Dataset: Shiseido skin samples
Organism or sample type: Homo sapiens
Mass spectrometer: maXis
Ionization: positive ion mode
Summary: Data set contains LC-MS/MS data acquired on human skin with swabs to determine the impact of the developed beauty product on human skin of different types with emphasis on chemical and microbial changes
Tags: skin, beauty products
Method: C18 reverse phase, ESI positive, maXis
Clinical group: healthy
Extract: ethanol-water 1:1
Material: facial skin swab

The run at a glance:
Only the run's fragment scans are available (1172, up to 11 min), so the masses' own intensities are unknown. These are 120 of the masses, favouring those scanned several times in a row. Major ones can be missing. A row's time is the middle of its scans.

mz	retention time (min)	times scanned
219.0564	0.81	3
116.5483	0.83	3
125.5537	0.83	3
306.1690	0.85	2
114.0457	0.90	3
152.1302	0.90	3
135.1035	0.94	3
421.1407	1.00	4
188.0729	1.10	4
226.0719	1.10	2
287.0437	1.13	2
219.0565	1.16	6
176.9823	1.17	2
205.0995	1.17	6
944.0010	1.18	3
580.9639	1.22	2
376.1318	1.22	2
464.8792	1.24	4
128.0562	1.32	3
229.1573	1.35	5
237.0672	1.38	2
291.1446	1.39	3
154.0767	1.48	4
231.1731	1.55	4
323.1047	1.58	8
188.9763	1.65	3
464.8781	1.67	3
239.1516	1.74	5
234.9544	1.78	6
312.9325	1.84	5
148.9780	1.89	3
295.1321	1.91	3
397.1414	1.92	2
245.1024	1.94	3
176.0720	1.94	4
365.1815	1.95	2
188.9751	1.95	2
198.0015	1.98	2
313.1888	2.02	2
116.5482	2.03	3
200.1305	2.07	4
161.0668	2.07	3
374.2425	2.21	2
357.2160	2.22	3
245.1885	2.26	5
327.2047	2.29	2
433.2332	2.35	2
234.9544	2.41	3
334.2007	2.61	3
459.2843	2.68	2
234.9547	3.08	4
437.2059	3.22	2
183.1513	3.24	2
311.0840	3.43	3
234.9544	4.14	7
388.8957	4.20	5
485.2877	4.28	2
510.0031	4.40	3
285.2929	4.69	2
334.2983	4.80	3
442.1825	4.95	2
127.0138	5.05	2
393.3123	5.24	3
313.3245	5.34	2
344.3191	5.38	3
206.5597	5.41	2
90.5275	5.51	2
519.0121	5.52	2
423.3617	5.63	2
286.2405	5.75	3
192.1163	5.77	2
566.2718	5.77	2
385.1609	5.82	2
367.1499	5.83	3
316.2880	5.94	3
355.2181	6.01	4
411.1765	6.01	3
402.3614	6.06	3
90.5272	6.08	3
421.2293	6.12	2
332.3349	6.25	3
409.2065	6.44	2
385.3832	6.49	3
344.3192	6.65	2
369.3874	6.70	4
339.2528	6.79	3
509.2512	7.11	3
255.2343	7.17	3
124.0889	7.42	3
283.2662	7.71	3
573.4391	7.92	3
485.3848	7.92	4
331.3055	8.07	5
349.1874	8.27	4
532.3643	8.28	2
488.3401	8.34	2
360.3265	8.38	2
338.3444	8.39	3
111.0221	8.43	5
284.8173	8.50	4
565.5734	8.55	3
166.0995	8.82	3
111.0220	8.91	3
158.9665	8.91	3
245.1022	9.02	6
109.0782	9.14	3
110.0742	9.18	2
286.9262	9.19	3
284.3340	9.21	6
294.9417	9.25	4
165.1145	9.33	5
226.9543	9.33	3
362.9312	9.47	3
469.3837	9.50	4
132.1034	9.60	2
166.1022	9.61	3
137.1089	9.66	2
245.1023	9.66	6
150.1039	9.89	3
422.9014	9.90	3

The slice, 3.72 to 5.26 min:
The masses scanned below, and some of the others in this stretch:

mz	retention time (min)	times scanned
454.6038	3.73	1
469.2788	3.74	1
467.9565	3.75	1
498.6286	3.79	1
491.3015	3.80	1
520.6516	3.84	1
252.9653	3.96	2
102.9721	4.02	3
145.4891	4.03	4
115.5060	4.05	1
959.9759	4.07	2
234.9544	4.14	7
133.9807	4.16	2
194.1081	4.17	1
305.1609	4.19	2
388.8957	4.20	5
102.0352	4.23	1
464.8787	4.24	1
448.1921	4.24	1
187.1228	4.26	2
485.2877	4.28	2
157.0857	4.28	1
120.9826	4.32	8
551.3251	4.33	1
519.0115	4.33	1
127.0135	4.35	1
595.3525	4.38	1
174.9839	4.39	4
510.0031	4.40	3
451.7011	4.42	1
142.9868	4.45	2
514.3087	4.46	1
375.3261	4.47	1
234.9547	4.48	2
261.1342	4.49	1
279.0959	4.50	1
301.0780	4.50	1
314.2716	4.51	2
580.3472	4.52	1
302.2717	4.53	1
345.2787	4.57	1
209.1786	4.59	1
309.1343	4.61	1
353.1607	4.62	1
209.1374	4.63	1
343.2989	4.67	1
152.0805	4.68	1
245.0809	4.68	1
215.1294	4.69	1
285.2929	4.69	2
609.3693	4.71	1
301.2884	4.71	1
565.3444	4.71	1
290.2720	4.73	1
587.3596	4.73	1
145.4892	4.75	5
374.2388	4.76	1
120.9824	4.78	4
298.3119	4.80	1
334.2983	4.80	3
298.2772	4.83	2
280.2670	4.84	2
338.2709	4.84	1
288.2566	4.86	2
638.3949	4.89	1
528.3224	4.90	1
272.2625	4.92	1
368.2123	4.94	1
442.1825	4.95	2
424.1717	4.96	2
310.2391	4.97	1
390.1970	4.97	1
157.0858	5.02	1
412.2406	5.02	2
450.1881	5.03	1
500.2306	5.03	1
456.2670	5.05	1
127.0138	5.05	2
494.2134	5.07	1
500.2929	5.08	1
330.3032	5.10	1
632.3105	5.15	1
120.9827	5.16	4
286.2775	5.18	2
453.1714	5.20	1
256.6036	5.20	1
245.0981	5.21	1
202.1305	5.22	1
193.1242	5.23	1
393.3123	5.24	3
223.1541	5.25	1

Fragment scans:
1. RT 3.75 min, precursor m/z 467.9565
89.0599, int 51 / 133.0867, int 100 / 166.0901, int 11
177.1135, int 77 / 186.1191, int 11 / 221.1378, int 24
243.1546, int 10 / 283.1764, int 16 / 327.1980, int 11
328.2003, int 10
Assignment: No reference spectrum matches. Formula: undetermined. By mass alone: 89.0599 C4H9O2+.

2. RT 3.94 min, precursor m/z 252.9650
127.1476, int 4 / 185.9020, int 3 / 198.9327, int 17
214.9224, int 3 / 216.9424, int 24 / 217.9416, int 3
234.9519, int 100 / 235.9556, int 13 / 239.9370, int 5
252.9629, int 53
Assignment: Reads as inorganic or metal-containing ion.

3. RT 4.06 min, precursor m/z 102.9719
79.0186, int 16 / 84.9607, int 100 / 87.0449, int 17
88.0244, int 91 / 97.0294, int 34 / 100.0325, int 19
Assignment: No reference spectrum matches. Formula: undetermined. Losses from the precursor: H2O to 84.9607.

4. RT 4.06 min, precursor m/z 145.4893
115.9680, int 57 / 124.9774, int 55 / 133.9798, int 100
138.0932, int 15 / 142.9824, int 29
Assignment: Reads as inorganic or metal-containing ion.

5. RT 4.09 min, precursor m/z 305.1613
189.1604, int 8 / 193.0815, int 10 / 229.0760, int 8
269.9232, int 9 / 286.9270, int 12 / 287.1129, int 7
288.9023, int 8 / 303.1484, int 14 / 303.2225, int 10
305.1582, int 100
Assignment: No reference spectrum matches. Formula: undetermined.

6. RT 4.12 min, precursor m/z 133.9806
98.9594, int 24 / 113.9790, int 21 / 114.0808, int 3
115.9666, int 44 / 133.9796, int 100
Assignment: Reads as inorganic or metal-containing ion. A better scan would help confirm this.

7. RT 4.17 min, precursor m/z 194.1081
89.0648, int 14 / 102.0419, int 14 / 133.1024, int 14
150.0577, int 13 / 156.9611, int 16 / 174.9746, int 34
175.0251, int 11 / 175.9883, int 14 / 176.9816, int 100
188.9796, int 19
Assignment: Reads as inorganic or metal-containing ion. A better scan would help confirm this.

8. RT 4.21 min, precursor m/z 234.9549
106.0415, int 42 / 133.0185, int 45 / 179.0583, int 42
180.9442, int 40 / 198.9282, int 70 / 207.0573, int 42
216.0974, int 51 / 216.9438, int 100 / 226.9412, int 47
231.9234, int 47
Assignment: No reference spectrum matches. Formula: undetermined. Losses from the precursor: H2O to 216.9438.

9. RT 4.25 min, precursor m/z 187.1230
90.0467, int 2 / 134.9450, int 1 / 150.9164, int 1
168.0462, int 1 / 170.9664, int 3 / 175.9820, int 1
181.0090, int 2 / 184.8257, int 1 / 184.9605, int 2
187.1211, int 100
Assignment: Ion formula probably C10H16N2Na+. Another ion of the same compound would help confirm this.

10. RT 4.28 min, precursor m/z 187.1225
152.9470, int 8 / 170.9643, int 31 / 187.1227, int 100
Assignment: Composition C10H16N2Na+; not identified further. Another ion of the same compound would help confirm this.

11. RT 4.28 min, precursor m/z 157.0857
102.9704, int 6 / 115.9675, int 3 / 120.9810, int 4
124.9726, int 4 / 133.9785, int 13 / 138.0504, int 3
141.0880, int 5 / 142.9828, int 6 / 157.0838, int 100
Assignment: Reads as inorganic or metal-containing ion.

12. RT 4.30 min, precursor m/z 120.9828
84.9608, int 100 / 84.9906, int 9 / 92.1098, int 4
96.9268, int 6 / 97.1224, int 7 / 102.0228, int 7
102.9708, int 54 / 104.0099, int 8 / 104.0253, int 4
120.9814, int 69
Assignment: Reads as inorganic or metal-containing ion. A better scan would help confirm this.

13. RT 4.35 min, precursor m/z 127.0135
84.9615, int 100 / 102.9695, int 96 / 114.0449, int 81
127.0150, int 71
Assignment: Reads as inorganic or metal-containing ion. A better scan would help confirm this.

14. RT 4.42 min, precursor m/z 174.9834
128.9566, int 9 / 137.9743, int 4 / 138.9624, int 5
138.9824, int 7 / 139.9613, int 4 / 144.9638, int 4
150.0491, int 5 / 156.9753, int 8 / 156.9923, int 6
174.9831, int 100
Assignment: Reads as inorganic or metal-containing ion. A better scan would help confirm this.

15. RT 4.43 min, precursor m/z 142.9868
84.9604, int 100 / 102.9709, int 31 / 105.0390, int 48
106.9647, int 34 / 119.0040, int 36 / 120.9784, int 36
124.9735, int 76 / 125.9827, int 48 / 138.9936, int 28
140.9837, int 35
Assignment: Reads as inorganic or metal-containing ion. A better scan would help confirm this.

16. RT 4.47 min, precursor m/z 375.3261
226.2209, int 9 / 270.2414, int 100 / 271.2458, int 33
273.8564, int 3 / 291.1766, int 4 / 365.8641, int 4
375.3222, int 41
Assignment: Ion formula probably C20H43N2O4+. A better scan would help confirm this.
Possible structures for C20H42N2O4 [M+H]+ (probability):
- CCCCCCCCCCCC(=O)N(CCO)CCN(CCO)CCO 32%
- none of these 68%
Annotated peaks:
- 270.2414 C16H32NO2+
- 375.3222 C20H43N2O4+ precursor

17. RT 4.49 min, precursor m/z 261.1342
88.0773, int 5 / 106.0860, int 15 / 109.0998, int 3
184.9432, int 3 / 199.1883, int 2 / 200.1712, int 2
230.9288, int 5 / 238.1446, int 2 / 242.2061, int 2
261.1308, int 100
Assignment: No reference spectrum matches. Formula: undetermined. By mass alone: 106.0860 C4H12NO2+, 88.0773 C4H10NO+.

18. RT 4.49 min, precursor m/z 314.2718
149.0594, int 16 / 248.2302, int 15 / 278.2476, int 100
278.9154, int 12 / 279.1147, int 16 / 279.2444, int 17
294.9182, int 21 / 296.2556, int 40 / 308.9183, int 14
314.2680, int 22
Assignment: Ion formula probably C18H36NO3+.

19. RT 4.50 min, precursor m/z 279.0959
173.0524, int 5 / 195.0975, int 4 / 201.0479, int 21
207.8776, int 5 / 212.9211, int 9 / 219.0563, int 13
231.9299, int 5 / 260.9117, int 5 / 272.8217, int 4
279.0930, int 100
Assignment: Tentatively Triphenylphosphine oxide, O=P(c1ccccc1)(c1ccccc1)c1ccccc1 (C18H15OP, [M+H]+).

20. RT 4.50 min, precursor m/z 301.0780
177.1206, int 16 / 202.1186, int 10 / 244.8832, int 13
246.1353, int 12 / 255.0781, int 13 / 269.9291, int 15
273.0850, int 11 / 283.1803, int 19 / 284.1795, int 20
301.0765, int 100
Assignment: Appears at about the same time as scan 19, and together they fit one molecule, C18H15OP, as [M+H]+ there and [M+Na]+ here. The ion is then C18H15NaOP+.

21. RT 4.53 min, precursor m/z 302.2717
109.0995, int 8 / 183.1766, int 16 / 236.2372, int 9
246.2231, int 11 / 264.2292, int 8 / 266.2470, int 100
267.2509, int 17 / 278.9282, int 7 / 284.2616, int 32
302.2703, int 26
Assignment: A weak lead: SPB 17:1;O3, C17H35NO3, [M+H]+.
Annotated peaks:
- 109.0995 C8H13+
- 183.1766 C12H23O+
- 236.2372 C16H30N+
- 266.2470 C17H32NO+
- 284.2616 C17H34NO2+
- 302.2703 C17H36NO3+ precursor

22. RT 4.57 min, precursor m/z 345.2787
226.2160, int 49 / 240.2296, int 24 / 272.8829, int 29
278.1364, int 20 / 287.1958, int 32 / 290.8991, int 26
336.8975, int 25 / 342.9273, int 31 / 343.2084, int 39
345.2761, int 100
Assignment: Ion formula probably C18H37N2O4+. A better scan would help confirm this. Much of the strong signal is not assigned to this ion.

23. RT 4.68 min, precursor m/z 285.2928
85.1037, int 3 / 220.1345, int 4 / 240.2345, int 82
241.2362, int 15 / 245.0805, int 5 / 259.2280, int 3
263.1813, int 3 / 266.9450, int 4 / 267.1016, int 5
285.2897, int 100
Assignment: Ion formula probably C17H37N2O+. A better scan would help confirm this.
Possible structures for C17H36N2O [M+H]+ (probability):
- N-[3-(Dimethylamino)propyl]dodecanamide, CCCCCCCCCCCC(=O)NCCCN(C)C 8%
- N-[2-(dimethylamino)ethyl]tridecanamide, CCCCCCCCCCCCC(=O)NCCN(C)C 3%
- none of these 89%
Annotated peaks:
- 240.2345 C15H30NO+
- 285.2897 C17H37N2O+ precursor

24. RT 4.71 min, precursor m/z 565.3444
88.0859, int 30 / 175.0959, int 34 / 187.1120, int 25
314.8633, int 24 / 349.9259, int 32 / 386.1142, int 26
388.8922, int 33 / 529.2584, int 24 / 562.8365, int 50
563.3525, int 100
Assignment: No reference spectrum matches. Formula: undetermined. By mass alone: 88.0859 C3H10N3+.

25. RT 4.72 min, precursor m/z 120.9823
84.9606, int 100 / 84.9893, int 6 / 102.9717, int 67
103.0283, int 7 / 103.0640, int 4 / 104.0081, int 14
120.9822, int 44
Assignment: Reads as inorganic or metal-containing ion. A better scan would help confirm this.

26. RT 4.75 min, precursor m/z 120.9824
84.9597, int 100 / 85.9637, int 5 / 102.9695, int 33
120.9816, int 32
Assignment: Reads as inorganic or metal-containing ion. A better scan would help confirm this.

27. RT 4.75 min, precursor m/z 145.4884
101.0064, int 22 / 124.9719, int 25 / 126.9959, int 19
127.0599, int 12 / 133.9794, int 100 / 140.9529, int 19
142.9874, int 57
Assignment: Reads as inorganic or metal-containing ion.

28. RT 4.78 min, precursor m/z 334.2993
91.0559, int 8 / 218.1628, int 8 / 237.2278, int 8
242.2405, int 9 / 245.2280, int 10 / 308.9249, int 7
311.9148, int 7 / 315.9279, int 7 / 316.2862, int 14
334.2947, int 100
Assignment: Ion formula probably C18H40NO4+. A better scan would help confirm this.

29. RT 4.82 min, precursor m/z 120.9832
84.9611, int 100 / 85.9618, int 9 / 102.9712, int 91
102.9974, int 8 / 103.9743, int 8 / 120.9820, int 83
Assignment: Reads as inorganic or metal-containing ion. A better scan would help confirm this.

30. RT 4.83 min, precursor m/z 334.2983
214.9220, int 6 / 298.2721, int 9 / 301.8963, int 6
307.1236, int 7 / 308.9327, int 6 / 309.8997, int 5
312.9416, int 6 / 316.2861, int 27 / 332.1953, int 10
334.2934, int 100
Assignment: Ion formula probably C18H40NO4+. A better scan would help confirm this.

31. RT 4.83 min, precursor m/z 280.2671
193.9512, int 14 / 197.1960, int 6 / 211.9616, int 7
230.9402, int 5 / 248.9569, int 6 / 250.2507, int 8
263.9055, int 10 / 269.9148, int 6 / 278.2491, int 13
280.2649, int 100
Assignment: Ion formula probably C18H34NO+. A better scan would help confirm this.

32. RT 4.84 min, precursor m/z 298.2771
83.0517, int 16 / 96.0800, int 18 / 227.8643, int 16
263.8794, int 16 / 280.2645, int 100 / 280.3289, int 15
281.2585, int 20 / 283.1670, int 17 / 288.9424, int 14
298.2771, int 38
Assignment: Composition C18H36NO2+; not identified further. A better scan would help confirm this.

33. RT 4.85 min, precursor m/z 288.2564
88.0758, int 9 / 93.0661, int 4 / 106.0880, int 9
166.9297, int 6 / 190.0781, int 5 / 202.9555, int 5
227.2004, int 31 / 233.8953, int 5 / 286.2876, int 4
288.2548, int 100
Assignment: [M+H]+ of C16H33NO3; a weak lead is Lauryl diethanolamide, CCCCCCCCCCCC(=O)N(CCO)CCO or something close to it.
Possible structures for C16H33NO3 [M+H]+ (probability):
- Lauryl diethanolamide, CCCCCCCCCCCC(=O)N(CCO)CCO 39%
- none of these 61%
Annotated peaks:
- 88.0758 C4H10NO+
- 106.0880 C4H12NO2+
- 227.2004 C14H27O2+
- 288.2548 C16H34NO3+ precursor

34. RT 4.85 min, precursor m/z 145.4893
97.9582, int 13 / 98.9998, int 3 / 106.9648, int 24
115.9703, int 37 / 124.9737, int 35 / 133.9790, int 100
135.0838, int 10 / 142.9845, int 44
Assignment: Reads as inorganic or metal-containing ion.

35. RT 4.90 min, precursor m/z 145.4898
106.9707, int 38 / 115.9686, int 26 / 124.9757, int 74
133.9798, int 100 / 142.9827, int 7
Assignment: Reads as inorganic or metal-containing ion. A better scan would help confirm this.

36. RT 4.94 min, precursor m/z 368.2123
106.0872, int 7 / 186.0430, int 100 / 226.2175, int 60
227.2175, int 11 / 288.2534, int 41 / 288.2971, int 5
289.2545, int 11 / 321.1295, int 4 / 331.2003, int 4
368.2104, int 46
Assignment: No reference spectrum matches. Formula: undetermined. Losses from the precursor: SO3 to 288.2534. By mass alone: 106.0872 C4H12NO2+.

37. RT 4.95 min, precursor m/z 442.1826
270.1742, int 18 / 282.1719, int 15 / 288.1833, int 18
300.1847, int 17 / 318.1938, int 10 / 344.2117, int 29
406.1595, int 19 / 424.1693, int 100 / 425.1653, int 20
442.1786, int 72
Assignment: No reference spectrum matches. Candidate ion formulas, none certain: C20H32N3O4S2+, score 0.10. Losses from the precursor: H2O to 424.1693, 2 H2O to 406.1595.

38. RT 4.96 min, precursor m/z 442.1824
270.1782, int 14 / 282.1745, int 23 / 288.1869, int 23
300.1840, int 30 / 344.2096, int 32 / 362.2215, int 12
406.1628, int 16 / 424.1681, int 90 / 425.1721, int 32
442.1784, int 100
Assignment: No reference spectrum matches. Candidate ion formulas, none certain: C23H28N3O4S+, score 0.10. Losses from the precursor: 2 H2O to 406.1628.

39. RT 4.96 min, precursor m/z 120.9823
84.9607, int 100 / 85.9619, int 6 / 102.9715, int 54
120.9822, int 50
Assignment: Reads as inorganic or metal-containing ion. A better scan would help confirm this.

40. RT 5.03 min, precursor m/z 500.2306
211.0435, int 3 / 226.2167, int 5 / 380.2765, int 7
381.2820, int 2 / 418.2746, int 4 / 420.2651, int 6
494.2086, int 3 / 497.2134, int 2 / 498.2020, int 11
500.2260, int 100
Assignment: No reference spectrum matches. Formula: undetermined. Losses from the precursor: HPO3 to 420.2651.

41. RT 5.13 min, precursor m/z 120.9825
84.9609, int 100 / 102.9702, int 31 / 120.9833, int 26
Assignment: Reads as inorganic or metal-containing ion. A better scan would help confirm this.

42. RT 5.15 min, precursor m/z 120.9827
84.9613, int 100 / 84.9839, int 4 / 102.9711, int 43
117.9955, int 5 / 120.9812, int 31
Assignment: Reads as inorganic or metal-containing ion. A better scan would help confirm this.

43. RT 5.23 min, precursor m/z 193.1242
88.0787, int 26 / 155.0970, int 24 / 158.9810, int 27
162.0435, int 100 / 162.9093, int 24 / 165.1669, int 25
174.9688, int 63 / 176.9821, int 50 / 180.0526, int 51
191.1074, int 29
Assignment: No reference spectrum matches. Formula: undetermined.

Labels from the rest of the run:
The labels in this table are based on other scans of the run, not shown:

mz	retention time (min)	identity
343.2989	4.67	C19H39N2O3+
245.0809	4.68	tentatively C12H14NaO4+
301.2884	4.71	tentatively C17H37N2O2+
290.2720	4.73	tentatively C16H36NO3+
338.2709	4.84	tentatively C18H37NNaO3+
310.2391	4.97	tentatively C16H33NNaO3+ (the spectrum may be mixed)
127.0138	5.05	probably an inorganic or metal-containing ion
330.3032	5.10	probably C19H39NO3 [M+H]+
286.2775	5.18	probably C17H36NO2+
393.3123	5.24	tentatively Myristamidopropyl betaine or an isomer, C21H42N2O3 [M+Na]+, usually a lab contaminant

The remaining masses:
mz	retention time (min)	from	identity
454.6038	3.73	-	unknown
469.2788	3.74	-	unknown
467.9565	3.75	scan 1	unknown
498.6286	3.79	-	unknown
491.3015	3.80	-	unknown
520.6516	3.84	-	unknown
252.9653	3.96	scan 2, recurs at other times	probably an inorganic or metal-containing ion (perhaps background, or a peak's tail)
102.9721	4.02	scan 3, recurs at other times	unknown (perhaps background, or a peak's tail)
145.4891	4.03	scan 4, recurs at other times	probably an inorganic or metal-containing ion (perhaps background, or a peak's tail)
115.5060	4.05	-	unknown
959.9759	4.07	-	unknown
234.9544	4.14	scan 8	unknown
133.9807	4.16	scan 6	probably an inorganic or metal-containing ion
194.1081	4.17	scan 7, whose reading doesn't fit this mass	unknown
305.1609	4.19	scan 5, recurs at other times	unknown (perhaps background, or a peak's tail)
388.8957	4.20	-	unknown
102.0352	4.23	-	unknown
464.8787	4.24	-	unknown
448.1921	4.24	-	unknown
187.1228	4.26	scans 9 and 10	tentatively C10H16N2Na+
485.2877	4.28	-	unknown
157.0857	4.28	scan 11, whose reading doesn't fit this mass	unknown
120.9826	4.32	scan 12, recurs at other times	probably an inorganic or metal-containing ion (perhaps background, or a peak's tail)
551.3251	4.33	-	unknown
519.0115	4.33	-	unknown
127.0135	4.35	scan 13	probably an inorganic or metal-containing ion
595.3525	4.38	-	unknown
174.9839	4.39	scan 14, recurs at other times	probably an inorganic or metal-containing ion (perhaps background, or a peak's tail)
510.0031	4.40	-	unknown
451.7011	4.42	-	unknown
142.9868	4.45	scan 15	probably an inorganic or metal-containing ion
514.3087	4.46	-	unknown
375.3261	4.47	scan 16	tentatively C20H43N2O4+
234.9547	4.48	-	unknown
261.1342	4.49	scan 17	unknown
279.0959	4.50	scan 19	tentatively Triphenylphosphine oxide, C18H15OP [M+H]+, usually a lab contaminant
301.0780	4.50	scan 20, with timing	probably [M+Na]+ of the molecule that gives 279.0959 (tentatively Triphenylphosphine oxide), usually a lab contaminant
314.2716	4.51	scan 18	tentatively C18H36NO3+
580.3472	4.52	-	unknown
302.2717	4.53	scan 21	tentatively SPB 17:1;O3, C17H35NO3 [M+H]+
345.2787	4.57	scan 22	tentatively C18H37N2O4+ (the spectrum may be mixed)
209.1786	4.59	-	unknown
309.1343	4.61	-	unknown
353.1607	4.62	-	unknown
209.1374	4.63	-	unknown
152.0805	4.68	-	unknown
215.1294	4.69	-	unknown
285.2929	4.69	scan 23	tentatively C17H37N2O+
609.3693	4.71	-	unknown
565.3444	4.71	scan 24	unknown
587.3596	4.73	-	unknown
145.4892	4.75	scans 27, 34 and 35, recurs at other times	probably an inorganic or metal-containing ion (perhaps background, or a peak's tail)
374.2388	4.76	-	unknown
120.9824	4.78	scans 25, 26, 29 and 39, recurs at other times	probably an inorganic or metal-containing ion (perhaps background, or a peak's tail)
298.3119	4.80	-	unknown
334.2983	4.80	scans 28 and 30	tentatively C18H40NO4+
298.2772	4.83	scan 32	probably C18H36NO2+
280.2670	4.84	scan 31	tentatively C18H34NO+
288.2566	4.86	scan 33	tentatively Lauryl diethanolamide or an isomer, C16H33NO3 [M+H]+, usually a lab contaminant
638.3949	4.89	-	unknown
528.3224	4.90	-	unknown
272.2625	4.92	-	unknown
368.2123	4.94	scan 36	unknown
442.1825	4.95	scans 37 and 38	unknown
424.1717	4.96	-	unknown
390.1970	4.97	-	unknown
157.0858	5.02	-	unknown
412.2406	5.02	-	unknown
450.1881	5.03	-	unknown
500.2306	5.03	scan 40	unknown
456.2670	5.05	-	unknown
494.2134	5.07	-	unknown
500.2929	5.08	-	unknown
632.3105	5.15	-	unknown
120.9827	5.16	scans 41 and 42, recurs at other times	probably an inorganic or metal-containing ion (perhaps background, or a peak's tail)
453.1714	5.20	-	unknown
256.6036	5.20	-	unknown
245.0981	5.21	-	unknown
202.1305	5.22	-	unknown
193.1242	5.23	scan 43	unknown
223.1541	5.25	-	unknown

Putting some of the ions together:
- At 4.50 min, 2 masses probably come from one molecule, tentatively Triphenylphosphine oxide (C18H15OP), usually a lab contaminant: 279.0959 [M+H]+ and 301.0780 [M+Na]+.